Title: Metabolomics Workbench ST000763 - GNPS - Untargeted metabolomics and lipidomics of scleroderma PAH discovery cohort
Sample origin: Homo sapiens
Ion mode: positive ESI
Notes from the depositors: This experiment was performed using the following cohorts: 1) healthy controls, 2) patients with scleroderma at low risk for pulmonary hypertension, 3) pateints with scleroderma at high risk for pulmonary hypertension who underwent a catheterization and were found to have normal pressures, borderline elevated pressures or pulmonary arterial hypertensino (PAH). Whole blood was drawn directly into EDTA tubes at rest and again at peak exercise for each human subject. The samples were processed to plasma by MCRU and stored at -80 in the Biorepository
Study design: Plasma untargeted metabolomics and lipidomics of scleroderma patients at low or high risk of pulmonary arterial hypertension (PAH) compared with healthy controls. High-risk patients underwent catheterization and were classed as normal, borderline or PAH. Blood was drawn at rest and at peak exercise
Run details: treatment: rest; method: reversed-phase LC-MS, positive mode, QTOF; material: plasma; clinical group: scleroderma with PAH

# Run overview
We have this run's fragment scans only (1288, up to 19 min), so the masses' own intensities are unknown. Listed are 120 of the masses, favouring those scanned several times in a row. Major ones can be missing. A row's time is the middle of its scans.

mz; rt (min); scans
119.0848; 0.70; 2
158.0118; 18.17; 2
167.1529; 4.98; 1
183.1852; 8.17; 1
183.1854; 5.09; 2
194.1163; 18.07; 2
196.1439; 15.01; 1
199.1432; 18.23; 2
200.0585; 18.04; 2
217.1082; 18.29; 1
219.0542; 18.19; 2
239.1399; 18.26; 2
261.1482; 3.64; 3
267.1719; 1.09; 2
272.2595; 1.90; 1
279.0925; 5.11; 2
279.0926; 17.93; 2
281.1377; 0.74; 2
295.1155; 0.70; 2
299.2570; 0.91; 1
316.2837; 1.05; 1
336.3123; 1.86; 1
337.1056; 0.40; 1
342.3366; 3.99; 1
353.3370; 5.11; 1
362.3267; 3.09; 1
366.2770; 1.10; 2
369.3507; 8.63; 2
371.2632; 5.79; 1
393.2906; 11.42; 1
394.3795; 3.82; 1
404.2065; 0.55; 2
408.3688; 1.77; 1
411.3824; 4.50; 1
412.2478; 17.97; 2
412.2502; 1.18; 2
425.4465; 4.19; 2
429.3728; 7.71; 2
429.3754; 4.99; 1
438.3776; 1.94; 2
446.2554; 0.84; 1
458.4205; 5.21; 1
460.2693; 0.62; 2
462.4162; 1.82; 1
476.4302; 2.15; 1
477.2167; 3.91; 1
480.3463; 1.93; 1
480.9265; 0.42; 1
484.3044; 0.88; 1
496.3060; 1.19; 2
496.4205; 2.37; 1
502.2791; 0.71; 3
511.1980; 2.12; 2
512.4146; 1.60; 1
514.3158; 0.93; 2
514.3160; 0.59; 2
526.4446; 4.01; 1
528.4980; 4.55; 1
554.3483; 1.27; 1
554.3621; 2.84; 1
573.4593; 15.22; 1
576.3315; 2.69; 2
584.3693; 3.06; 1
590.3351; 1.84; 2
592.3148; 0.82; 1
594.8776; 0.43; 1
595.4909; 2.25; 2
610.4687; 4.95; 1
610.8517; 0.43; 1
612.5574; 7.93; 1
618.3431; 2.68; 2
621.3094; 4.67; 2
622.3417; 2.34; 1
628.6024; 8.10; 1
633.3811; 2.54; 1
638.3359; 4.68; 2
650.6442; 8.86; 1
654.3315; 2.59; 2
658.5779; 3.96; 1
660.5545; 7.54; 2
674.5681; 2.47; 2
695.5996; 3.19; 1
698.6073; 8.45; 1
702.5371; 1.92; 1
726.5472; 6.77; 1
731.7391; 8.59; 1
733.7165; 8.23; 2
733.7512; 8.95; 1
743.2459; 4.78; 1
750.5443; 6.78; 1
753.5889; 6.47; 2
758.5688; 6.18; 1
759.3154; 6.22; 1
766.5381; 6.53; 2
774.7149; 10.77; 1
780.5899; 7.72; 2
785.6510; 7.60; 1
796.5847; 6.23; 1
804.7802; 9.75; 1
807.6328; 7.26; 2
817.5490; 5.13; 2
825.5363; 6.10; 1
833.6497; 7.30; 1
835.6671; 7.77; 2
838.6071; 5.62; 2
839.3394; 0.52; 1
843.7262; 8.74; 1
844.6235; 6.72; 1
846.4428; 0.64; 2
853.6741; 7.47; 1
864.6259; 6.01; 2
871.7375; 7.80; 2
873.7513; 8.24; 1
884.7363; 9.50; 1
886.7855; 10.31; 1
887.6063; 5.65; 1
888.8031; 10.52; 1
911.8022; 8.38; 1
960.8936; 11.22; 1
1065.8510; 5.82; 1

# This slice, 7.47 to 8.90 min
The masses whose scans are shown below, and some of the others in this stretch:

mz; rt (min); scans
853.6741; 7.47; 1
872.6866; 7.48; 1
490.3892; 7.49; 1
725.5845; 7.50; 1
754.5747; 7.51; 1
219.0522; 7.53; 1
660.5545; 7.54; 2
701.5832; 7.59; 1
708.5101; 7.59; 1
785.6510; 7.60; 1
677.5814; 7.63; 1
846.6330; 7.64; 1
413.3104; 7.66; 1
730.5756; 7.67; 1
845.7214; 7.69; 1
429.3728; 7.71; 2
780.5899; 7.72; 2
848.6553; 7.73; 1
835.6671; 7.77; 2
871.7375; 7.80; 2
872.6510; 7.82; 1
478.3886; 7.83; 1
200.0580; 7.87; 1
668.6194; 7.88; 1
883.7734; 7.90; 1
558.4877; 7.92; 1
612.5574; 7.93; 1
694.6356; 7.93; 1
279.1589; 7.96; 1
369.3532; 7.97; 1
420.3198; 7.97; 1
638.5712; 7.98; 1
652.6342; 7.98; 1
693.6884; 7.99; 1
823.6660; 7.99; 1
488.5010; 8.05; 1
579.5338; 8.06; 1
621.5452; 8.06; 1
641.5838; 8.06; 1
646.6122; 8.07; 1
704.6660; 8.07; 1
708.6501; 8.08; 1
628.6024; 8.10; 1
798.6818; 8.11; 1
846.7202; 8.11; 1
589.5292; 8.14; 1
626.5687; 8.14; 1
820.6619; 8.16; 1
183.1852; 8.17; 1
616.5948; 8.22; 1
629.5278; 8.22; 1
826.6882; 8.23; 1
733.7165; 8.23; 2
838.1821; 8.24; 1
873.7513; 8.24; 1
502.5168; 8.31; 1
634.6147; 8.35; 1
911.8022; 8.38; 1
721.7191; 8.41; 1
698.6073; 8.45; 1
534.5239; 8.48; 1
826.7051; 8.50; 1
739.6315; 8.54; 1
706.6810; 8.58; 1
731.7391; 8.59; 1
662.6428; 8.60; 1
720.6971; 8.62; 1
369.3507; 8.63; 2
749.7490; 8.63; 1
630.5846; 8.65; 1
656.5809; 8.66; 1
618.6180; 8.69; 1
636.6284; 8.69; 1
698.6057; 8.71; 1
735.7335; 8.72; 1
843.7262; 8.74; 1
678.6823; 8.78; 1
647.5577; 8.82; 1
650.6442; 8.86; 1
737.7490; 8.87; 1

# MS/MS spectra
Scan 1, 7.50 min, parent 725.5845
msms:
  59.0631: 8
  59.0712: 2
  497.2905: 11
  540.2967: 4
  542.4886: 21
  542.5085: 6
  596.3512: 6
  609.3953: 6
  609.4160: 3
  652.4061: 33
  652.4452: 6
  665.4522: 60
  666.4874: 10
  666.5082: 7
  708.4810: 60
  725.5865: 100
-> Ion formula C45H77N2O5+; adduct and structure open. Another ion of the same compound would help confirm this.

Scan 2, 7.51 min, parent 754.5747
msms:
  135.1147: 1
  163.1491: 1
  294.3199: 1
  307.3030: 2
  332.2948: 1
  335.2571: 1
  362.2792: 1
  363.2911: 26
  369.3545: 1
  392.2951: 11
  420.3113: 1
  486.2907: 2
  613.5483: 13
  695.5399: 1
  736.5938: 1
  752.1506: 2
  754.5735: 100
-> Ion formula C43H81NO7P+; adduct and structure open. (p = 1.00). Likely class: Glycerophospholipids.
Peak assignments:
  754.5735 precursor
  363.2911 C23H39O3+
  335.2571 C21H35O3+

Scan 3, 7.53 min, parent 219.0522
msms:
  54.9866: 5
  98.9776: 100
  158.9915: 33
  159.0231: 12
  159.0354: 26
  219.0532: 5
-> Reads as metal adduct ion. (p = 0.60)

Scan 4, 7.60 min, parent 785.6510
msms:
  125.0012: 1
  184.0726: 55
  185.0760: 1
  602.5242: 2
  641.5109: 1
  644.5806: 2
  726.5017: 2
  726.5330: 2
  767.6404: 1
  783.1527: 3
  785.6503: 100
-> SM 40:2;O2, C45H89N2O6P, [M+H]+; sphingomyelin by its class-specific fragments.
Peak assignments:
  785.6503 precursor
  184.0726 C5H15NO4P+

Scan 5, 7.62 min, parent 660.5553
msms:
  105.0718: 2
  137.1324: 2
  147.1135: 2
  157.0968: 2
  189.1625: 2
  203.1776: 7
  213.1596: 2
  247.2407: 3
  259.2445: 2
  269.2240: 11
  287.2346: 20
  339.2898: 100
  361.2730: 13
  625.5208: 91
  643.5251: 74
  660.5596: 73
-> Ion formula C39H75NNaO5+; adduct and structure open. Another ion of the same compound would help confirm this. (p = 0.97).
Peak assignments:
  660.5596 precursor
  643.5251 C39H72NaO5+ (NH3 lost)
  287.2346 C18H32NaO+

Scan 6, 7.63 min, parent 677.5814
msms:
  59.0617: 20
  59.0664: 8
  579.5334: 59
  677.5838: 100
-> Tentative composition C41H77N2O5+. Another ion of the same compound would help confirm this. (p = 0.90).
Peak assignments:
  677.5838 precursor
  579.5334 C37H71O4+ (C4H6N2O lost)

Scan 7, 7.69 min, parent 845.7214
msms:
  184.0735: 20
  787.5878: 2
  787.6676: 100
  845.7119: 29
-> Tentative composition C48H97N2O9+. Another ion of the same compound would help confirm this. (p = 0.75).
Peak assignments:
  845.7119 precursor
  787.6676 C46H91O9+ (C2H6N2 lost)

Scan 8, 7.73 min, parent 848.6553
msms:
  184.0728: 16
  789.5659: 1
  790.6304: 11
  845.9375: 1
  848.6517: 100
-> Tentative composition C50H91NO7P+. (p = 0.65).
Peak assignments:
  848.6517 precursor
  790.6304 C48H87O6P+•
  184.0728 C5H15NO4P+

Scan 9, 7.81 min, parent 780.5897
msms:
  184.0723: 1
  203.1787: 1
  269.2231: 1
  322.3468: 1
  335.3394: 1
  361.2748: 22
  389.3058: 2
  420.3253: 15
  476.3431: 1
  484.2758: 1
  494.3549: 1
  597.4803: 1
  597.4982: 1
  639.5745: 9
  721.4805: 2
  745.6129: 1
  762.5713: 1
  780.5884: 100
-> Likely formula C45H82NO7P ([M+H]+, ion C45H83NO7P+). (p = 1.00). Likely class: Glycerophospholipids.
Peak assignments:
  780.5884 precursor
  639.5745 C43H75O3+
  389.3058 C25H41O3+
  361.2748 C23H37O3+
  322.3468 C22H44N+

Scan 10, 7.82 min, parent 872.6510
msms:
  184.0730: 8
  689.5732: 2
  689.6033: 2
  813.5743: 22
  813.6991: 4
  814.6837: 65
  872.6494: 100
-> Ion formula C50H92NNaO7P+; adduct and structure open.

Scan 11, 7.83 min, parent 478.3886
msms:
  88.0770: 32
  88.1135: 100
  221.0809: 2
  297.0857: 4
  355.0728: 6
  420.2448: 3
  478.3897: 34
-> Tentative composition C29H52NO4+. This scan alone may not settle the call.

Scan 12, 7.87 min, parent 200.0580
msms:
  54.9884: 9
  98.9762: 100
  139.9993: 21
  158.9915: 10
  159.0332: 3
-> Probably not a sample metabolite as such: calcium adduct ion, CaC7H14NO3+. (p = 0.58)

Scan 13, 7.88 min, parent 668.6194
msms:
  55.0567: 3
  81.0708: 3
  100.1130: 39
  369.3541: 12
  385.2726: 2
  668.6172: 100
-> Tentative composition C41H82NO5+. (p = 0.90).
Ranked candidates for C41H81NO5 [M+H]+:
  CCCCC(CC)C(=O)OCCCCCCCCCC(CCCCCCCCCOC(=O)C(CC)CCCC)OCCCCN(C)C (11%)
  CCCCC(CC)CC(=O)OCCCCCCC(O)(CCCCCCOC(=O)CC(CCC)CCC)CCCCN(CCC)CCC (3%)
  other (86%)
Peak assignments:
  668.6172 precursor
  100.1130 C6H14N+
  81.0708 C6H9+

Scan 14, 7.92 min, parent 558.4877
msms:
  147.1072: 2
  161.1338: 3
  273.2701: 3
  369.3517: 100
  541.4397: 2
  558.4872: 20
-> Ion formula C36H64NO3+; adduct and structure open. (p = 0.94). Likely class: Steroids and steroid derivatives.
Peak assignments:
  558.4872 precursor
  369.3517 C27H45+

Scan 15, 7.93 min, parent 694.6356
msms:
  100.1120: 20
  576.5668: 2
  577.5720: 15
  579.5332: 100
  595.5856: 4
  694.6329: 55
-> Tentative composition C43H84NO5+. (p = 0.70).
Peak assignments:
  694.6329 precursor
  579.5332 C37H71O4+
  577.5720 C42H73+
  100.1120 C6H14N+

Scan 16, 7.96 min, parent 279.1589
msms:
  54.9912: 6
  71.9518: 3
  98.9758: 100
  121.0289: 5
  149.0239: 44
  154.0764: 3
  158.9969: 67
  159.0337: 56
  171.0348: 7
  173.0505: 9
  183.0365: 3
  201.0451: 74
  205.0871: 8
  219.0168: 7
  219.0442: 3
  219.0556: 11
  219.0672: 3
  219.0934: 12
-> Probably not a sample metabolite as such: calcium adduct ion, CaC10H27N2O4+. (p = 0.73)

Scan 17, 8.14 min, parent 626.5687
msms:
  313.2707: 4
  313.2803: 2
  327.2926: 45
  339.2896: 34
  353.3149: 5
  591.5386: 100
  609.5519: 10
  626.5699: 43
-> Ion formula C38H76NO5+; adduct and structure open. (p = 1.00). Likely class: Glycerolipids.
Peak assignments:
  626.5699 precursor
  591.5386 C38H71O4+ (H2O + NH3 lost)
  339.2896 C21H39O3+
  327.2926 C23H37N+•

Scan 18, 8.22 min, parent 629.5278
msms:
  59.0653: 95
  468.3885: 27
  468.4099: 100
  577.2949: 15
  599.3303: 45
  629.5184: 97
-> Tentative composition C39H74KO3+. Another ion of the same compound would help confirm this.

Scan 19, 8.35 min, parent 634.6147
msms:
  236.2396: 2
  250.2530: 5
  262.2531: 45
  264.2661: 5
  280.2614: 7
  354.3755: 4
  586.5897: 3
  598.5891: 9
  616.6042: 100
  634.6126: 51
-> Ion formula C41H80NO3+; adduct and structure open. (p = 1.00).
Peak assignments:
  634.6126 precursor
  616.6042 C41H78NO2+ (H2O lost)
  598.5891 C41H76NO+ (2 H2O lost)
  262.2531 C18H32N+
  250.2530 C17H32N+

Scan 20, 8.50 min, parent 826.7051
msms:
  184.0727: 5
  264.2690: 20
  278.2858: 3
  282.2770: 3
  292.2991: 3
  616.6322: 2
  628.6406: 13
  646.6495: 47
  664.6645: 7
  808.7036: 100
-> Tentative composition C49H97NO6P+. Another ion of the same compound would help confirm this.

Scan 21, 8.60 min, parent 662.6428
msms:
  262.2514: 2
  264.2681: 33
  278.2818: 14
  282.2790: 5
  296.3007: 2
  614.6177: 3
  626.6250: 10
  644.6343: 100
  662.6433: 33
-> Level 3: Cer 18:1;O2/25:1 | C43H83NO3 | [M+H]+. Double-bond positions are not determined.
Peak assignments:
  662.6433 precursor
  644.6343 C43H82NO2+ (H2O lost)
  626.6250 C43H80NO+ (2 H2O lost)
  282.2790 C18H36NO+
  264.2681 C18H34N+

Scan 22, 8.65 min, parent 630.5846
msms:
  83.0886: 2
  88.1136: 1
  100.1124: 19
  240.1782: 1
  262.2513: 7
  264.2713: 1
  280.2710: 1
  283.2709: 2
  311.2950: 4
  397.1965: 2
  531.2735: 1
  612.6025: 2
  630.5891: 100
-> Tentative composition C38H78NO5+. The selected precursor is its M+2 isotope peak. (p = 0.73)

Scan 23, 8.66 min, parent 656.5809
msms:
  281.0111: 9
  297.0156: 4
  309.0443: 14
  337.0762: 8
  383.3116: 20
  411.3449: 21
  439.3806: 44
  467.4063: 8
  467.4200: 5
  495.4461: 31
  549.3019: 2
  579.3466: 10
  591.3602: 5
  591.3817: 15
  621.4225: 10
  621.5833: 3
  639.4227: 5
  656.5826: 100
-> Ion formula C39H78NO6+; adduct and structure open. This scan alone may not settle the call.

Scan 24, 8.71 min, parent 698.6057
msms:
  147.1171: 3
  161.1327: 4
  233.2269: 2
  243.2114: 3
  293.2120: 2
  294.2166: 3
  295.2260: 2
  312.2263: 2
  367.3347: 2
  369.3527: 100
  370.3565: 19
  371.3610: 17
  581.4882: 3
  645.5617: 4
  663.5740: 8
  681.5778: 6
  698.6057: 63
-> Likely formula C45H76O4 ([M+NH4]+, ion C45H80NO4+). (p = 0.93).
Peak assignments:
  698.6057 precursor
  663.5740 C45H75O3+ (H2O + NH3 lost)
  645.5617 C45H73O2+ (2 H2O + NH3 lost)
  369.3527 C27H45+
  161.1327 C12H17+

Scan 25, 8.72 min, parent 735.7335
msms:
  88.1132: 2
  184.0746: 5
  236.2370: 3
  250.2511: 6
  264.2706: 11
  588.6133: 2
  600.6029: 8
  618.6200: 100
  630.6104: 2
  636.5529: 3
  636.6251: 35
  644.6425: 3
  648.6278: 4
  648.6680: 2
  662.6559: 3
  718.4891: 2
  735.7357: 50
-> Candidate ion formulas, none certain: C47H95N2O3+ 0.28.

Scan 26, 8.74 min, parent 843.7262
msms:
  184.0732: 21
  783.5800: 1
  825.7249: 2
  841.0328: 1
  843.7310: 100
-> [M+H]+ of SM 44:1;O2, C49H99N2O6P. (p = 0.96).
Peak assignments:
  843.7310 precursor
  825.7249 C49H98N2O5P+ (H2O lost)
  184.0732 C5H15NO4P+

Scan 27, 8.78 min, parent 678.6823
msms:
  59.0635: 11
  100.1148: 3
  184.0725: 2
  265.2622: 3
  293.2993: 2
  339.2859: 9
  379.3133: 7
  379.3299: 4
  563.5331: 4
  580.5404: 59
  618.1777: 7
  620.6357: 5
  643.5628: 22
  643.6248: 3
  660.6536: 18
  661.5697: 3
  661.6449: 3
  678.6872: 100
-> Reads as inorganic or metal-containing ion. (p = 0.80)

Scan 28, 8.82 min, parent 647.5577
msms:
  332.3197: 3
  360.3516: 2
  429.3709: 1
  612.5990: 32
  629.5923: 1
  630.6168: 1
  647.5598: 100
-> Tentative composition C39H76NaO5+.

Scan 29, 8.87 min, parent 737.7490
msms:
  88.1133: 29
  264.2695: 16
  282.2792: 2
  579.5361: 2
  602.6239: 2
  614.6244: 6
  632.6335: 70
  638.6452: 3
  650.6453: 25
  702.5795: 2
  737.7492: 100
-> By mass alone: 88.1133 C5H14N+. Candidate ion formulas, none certain: C47H97N2O3+ 0.31.

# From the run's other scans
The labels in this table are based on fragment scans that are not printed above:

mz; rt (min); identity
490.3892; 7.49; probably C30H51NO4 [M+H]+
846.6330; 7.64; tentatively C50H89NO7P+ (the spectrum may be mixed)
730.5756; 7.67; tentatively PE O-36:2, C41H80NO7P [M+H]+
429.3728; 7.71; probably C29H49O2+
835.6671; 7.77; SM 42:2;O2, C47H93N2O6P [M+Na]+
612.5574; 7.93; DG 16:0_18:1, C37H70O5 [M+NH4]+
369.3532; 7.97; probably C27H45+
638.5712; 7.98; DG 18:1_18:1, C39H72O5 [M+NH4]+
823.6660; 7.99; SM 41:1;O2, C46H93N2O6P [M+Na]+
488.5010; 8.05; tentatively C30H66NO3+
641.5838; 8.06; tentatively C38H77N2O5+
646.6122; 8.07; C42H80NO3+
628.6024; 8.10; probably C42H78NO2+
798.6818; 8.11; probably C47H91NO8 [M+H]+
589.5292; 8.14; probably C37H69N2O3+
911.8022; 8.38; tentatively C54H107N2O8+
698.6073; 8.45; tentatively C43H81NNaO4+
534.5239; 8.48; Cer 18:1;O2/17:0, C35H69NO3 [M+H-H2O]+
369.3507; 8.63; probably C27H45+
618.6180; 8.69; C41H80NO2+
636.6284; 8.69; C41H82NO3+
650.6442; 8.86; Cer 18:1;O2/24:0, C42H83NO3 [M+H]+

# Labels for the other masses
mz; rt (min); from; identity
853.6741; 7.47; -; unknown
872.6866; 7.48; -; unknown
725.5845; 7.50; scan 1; probably C45H77N2O5+
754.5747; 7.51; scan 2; C43H81NO7P+
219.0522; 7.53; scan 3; probably a metal adduct ion
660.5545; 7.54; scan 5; probably C39H75NNaO5+
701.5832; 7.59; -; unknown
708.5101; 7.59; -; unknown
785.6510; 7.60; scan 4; SM 40:2;O2, C45H89N2O6P [M+H]+
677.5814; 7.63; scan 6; tentatively C41H77N2O5+
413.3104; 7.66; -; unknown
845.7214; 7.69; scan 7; tentatively C48H97N2O9+
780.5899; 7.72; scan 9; probably C45H82NO7P [M+H]+
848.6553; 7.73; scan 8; tentatively C50H91NO7P+
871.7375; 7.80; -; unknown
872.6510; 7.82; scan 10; probably C50H92NNaO7P+
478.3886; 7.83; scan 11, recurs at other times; tentatively C29H52NO4+ (perhaps background, or a peak's tail)
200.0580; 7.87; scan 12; probably a calcium adduct ion
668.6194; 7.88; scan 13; tentatively C41H82NO5+
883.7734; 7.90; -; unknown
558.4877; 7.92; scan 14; C36H64NO3+
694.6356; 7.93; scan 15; tentatively C43H84NO5+
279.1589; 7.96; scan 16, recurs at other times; probably a calcium adduct ion (perhaps background, or a peak's tail)
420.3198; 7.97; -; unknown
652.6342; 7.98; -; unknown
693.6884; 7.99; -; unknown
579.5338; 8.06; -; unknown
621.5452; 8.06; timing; probably [M+H]+ of the molecule that gives 638.5712 (DG 18:1_18:1)
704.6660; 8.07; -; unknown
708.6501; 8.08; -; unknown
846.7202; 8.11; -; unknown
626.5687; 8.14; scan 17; C38H76NO5+
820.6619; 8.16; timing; probably [M+Na]+ of the molecule that gives 798.6818 (C47H91NO8)
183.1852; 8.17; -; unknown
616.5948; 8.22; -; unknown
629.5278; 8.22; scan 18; tentatively C39H74KO3+
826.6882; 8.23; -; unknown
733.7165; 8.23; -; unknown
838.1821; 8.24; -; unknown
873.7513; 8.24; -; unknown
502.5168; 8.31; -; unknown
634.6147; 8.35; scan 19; C41H80NO3+
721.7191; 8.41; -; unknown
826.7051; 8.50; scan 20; tentatively C49H97NO6P+
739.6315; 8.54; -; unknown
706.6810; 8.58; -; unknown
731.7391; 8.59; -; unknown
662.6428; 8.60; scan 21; Cer 18:1;O2/25:1, C43H83NO3 [M+H]+
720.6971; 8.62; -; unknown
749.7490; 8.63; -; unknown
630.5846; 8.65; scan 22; perhaps an isotope peak of C38H78NO5+
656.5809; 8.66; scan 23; probably C39H78NO6+
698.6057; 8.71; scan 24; probably C45H76O4 [M+NH4]+
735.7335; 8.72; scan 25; unknown
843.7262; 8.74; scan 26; SM 44:1;O2, C49H99N2O6P [M+H]+
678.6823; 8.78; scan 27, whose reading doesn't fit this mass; unknown
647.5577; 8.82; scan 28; tentatively C39H76NaO5+
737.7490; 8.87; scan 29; unknown

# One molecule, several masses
- At 7.98 min, 2 masses probably come from one molecule, DG 18:1_18:1 (C39H72O5): 638.5712 [M+NH4]+ and 621.5452 [M+H]+.
- At 8.11 min, 2 masses probably come from one molecule, C47H91NO8: 798.6818 [M+H]+ and 820.6619 [M+Na]+.